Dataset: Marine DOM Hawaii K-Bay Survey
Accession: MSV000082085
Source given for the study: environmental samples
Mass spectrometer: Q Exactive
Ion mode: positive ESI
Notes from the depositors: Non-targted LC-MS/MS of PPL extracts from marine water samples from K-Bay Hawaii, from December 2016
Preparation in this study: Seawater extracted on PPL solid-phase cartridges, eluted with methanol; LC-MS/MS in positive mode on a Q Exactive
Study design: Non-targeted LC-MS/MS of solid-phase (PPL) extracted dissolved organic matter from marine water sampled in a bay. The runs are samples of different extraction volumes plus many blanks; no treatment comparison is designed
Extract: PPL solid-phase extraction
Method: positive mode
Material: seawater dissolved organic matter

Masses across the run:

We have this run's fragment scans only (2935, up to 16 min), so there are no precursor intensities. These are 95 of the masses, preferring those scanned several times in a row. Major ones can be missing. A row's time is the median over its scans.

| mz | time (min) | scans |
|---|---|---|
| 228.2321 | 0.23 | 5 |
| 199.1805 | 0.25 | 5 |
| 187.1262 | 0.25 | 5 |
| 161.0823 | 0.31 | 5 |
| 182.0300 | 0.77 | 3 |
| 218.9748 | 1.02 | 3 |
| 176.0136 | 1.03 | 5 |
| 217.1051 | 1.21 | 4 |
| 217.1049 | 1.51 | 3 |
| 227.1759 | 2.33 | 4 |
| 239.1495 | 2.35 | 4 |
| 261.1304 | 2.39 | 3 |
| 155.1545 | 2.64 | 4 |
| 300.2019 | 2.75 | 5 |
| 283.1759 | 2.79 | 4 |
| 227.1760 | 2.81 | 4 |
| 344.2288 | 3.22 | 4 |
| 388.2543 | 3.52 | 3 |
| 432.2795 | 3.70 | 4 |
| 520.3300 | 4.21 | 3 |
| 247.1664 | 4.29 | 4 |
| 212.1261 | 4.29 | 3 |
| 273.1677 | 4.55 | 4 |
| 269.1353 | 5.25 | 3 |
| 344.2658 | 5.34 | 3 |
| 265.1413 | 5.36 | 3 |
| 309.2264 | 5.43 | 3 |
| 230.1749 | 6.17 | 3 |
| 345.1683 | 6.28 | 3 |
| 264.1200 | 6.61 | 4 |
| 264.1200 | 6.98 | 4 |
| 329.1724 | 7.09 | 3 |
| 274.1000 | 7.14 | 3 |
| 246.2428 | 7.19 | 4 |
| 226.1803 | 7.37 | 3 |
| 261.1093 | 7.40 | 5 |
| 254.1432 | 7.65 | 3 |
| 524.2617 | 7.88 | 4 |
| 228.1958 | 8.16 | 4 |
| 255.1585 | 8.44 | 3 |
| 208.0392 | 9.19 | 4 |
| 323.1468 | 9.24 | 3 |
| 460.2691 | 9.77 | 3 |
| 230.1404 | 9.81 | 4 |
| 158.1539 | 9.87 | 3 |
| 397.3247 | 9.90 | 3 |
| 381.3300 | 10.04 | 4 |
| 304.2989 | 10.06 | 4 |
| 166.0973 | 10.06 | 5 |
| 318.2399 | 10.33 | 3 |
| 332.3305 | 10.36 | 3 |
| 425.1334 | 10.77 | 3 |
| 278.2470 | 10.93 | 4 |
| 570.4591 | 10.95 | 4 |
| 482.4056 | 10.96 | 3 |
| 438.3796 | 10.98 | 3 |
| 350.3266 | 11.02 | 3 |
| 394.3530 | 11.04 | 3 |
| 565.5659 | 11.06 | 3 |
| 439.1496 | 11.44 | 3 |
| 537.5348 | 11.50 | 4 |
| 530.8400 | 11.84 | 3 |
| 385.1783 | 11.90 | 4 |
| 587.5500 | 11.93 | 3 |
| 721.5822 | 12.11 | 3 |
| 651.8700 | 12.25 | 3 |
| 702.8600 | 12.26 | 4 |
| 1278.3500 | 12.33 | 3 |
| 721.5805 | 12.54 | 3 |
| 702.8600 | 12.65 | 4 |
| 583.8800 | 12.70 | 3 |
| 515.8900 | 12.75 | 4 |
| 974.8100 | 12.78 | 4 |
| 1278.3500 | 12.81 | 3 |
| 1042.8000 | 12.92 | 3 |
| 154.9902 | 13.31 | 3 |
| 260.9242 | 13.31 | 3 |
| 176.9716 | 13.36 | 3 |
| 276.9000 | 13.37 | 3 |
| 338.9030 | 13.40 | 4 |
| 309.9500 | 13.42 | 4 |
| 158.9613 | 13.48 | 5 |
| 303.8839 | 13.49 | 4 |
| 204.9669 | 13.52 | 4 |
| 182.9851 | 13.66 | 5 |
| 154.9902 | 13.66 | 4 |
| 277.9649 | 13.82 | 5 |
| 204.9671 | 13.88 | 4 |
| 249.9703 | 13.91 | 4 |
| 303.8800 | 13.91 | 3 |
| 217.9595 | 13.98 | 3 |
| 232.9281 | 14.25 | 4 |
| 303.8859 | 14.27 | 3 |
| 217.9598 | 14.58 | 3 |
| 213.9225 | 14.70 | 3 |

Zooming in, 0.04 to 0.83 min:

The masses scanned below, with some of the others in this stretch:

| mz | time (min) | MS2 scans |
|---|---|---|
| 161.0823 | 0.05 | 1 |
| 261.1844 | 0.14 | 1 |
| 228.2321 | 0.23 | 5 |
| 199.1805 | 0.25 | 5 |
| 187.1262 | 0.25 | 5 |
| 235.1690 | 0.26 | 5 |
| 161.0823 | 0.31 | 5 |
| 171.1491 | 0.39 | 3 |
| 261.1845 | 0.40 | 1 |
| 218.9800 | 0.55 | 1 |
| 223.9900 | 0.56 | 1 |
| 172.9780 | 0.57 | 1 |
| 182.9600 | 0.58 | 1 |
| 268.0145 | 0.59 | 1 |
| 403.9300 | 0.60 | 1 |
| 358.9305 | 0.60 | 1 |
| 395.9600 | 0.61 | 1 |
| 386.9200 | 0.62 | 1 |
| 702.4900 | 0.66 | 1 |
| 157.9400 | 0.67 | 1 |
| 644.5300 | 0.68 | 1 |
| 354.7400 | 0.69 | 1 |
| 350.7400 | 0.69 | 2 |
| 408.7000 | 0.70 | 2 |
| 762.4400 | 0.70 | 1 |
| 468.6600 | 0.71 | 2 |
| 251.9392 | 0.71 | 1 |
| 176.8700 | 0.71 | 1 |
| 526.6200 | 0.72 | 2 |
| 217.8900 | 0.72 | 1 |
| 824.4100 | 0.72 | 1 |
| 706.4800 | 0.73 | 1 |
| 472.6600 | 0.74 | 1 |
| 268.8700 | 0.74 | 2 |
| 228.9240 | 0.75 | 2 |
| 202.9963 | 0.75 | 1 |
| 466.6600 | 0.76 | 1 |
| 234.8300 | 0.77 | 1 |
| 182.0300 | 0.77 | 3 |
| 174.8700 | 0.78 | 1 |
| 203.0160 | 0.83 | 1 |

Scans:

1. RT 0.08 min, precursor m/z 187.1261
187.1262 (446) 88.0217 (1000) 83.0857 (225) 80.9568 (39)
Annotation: Ion C9H19N2S+, likely [M+H]+ of C9H18N2S; structure open.
Candidates for C9H18N2S [M+H]+, with the chance of each:
  3-cyclohexyl-1,1-dimethylthiourea, CN(C)C(=S)NC1CCCCC1: 0.28
  3-butyl-2,3,6,7-tetrahydro-1,4-thiazepin-5-amine, CCCCC1CSCCC(N)=N1: 0.03
  other: 0.69
Assigned peaks:
  187.1262 = C9H19N2S+ precursor
  88.0217 = C3H6NS+ loss of C6H13N
  83.0857 = C6H11+

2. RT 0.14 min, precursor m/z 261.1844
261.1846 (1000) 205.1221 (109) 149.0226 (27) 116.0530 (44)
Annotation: Tentative composition C17H25O2+.
Assigned peaks:
  261.1846 = C17H25O2+ precursor
  205.1221 = C13H17O2+ loss of C4H8

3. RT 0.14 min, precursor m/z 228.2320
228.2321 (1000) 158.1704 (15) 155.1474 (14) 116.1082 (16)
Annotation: Ion formula C14H30NO+; adduct and structure open. A better scan would help confirm this.

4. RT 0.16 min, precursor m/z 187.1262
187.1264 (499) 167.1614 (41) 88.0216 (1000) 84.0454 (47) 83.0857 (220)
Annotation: [M+H]+ of C9H18N2S, probably 3-cyclohexyl-1,1-dimethylthiourea, CN(C)C(=S)NC1CCCCC1.
Candidates for C9H18N2S [M+H]+, with the chance of each:
  3-cyclohexyl-1,1-dimethylthiourea, CN(C)C(=S)NC1CCCCC1: 0.73
  other: 0.27
Assigned peaks:
  187.1264 = C9H19N2S+ precursor
  88.0216 = C3H6NS+ loss of C6H13N
  83.0857 = C6H11+ (*C1CCCCC1)

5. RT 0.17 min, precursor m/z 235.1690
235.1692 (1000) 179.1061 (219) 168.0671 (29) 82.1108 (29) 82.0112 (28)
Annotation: Ion C15H23O2+, likely [M+H]+ of C15H22O2; structure open.
Assigned peaks:
  235.1692 = C15H23O2+ precursor
  179.1061 = C11H15O2+ loss of C4H8

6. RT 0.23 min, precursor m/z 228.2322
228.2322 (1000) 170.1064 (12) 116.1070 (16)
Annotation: Ion C14H30NO+, likely [M+H]+ of C14H29NO; structure open. A better scan would help confirm this.
Candidates for C14H29NO [M+H]+, with the chance of each:
  N-octylhexanamide, CCCCCCCCNC(=O)CCCCC: 0.04
  Tetradecanamide, CCCCCCCCCCCCCC(N)=O: 0.04
  7-methyl-N-pentyloctanamide, CCCCCNC(=O)CCCCCC(C)C (in silico): 0.03
  N-dodecylacetamide, CCCCCCCCCCCCNC(C)=O: 0.03
  other: 0.86
Assigned peaks:
  228.2322 = C14H30NO+ precursor
  116.1070 = C6H14NO+

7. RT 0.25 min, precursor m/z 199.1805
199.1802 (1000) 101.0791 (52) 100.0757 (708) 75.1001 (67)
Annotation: Ion C11H23N2O+, likely [M+H]+ of C11H22N2O; structure open.
Assigned peaks:
  199.1802 = C11H23N2O+ precursor
  100.0757 = C5H10NO+ loss of C6H13N

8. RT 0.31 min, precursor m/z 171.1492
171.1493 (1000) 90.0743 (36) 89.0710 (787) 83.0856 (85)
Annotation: Ion C9H19N2O+, likely [M+H]+ of C9H18N2O; structure open.
Candidates for C9H18N2O [M+H]+, with the chance of each:
  3-Cyclohexyl-1,1-dimethylurea, CN(C)C(=O)NC1CCCCC1: 0.24
  1-Cyclohexyl-3-ethylurea, CCNC(=O)NC1CCCCC1: 0.05
  other: 0.71
Assigned peaks:
  171.1493 = C9H19N2O+ precursor
  89.0710 = C3H9N2O+ loss of C6H10
  83.0856 = C6H11+ loss of C3H8N2O

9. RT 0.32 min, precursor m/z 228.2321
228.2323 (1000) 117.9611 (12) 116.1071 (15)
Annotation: Ion C14H30NO+, likely [M+H]+ of C14H29NO; structure open. A better scan would help confirm this.
Candidates for C14H29NO [M+H]+, with the chance of each:
  7-methyl-N-pentyloctanamide, CCCCCNC(=O)CCCCCC(C)C (in silico): 0.05
  Tetradecanamide, CCCCCCCCCCCCCC(N)=O: 0.04
  N-octylhexanamide, CCCCCCCCNC(=O)CCCCC: 0.03
  N-dodecylacetamide, CCCCCCCCCCCCNC(C)=O: 0.03
  other: 0.85
Assigned peaks:
  228.2323 = C14H30NO+ precursor
  116.1071 = C6H14NO+

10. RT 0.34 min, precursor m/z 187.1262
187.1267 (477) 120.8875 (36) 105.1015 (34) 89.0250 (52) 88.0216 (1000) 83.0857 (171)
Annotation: Ion C9H19N2S+, likely [M+H]+ of C9H18N2S; structure open.
Candidates for C9H18N2S [M+H]+, with the chance of each:
  3-cyclohexyl-1,1-dimethylthiourea, CN(C)C(=S)NC1CCCCC1: 0.06
  N,4-diethyl-4-methyl-1,3-thiazinan-2-imine, CCN=C1NC(C)(CC)CCS1: 0.05
  CSCC(N)=NC1CCCCC1 (in silico): 0.03
  other: 0.86
Assigned peaks:
  187.1267 = C9H19N2S+ precursor
  88.0216 = C3H6NS+ loss of C6H13N
  83.0857 = C6H11+

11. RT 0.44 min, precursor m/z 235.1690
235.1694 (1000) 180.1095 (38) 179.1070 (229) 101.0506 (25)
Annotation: Ion C15H23O2+, likely [M+H]+ of C15H22O2; structure open.
Assigned peaks:
  235.1694 = C15H23O2+ precursor
  179.1070 = C11H15O2+ loss of C4H8

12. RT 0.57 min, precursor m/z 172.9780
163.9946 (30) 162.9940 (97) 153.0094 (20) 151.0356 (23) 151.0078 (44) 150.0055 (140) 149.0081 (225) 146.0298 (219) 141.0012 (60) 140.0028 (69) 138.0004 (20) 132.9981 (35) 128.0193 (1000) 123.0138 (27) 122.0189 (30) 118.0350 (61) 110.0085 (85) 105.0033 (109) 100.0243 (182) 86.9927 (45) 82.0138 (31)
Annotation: Tentative composition C6H2N2NaOS+. May be an in-source fragment. Some main peaks are unassigned, so the spectrum may be mixed.

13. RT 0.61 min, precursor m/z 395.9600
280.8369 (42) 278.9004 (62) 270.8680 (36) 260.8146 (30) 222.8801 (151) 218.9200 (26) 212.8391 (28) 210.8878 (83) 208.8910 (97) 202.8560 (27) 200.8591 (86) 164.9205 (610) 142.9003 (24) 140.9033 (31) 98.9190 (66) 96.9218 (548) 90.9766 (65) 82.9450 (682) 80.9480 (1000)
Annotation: Reads as inorganic or metal-containing ion.

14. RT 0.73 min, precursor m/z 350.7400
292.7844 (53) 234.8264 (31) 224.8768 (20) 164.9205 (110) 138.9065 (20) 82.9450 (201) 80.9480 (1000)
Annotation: Reads as inorganic or metal-containing ion.

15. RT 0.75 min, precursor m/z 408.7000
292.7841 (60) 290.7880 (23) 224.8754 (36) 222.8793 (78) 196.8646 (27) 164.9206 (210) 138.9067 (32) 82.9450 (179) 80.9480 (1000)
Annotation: Reads as inorganic or metal-containing ion.

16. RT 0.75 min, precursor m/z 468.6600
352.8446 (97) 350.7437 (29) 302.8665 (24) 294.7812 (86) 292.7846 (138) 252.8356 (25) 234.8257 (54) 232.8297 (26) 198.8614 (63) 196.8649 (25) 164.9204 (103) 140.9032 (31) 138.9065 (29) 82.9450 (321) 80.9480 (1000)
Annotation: Reads as inorganic or metal-containing ion.

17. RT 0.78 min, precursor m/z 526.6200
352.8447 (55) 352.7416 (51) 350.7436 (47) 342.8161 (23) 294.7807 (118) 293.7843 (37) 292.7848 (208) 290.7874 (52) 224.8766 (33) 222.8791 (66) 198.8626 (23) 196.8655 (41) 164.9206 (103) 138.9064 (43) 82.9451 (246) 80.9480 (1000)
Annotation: Reads as inorganic or metal-containing ion.

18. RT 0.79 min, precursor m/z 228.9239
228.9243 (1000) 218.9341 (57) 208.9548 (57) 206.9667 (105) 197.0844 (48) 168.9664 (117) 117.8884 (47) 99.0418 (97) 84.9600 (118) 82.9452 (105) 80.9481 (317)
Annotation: Reads as inorganic or metal-containing ion. A better scan would help confirm this.

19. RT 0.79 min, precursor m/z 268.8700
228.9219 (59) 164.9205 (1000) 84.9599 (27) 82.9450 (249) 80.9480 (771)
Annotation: Reads as inorganic or metal-containing ion.

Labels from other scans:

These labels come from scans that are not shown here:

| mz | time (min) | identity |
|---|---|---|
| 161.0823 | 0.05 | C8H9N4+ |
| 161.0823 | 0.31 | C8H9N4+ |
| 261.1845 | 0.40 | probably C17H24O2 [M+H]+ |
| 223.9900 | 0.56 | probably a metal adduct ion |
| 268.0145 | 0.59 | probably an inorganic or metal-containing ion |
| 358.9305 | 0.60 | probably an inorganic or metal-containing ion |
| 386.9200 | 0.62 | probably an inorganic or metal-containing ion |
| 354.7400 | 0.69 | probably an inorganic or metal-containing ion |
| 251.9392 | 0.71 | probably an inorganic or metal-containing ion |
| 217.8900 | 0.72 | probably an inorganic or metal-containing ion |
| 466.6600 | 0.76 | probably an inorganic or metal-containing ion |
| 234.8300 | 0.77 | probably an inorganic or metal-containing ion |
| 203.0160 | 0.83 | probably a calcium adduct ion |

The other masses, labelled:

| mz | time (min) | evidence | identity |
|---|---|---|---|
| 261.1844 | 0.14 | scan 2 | tentatively C17H25O2+ |
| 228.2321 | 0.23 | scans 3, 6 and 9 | probably C14H29NO [M+H]+ |
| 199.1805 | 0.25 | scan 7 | probably C11H22N2O [M+H]+ |
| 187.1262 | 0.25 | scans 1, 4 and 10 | likely 3-cyclohexyl-1,1-dimethylthiourea, C9H18N2S [M+H]+ |
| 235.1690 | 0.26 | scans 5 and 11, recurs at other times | probably C15H22O2 [M+H]+ (perhaps background, or a peak's tail) |
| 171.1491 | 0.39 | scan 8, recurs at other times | probably C9H18N2O [M+H]+ (perhaps background, or a peak's tail) |
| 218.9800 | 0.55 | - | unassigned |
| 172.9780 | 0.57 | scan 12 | tentatively C6H2N2NaOS+ (the spectrum may be mixed) |
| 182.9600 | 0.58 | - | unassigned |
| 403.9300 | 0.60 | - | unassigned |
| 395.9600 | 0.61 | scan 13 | probably an inorganic or metal-containing ion |
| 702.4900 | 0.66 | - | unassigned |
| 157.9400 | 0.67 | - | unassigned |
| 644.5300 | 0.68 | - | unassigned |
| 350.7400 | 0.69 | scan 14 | probably an inorganic or metal-containing ion |
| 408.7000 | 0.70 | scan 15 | probably an inorganic or metal-containing ion |
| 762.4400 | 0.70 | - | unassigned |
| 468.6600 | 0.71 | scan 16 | probably an inorganic or metal-containing ion |
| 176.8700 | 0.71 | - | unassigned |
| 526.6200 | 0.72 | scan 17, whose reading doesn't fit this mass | unassigned |
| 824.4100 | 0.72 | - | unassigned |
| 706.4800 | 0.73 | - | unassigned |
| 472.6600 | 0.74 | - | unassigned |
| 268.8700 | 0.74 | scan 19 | probably an inorganic or metal-containing ion |
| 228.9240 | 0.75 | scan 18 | probably an inorganic or metal-containing ion |
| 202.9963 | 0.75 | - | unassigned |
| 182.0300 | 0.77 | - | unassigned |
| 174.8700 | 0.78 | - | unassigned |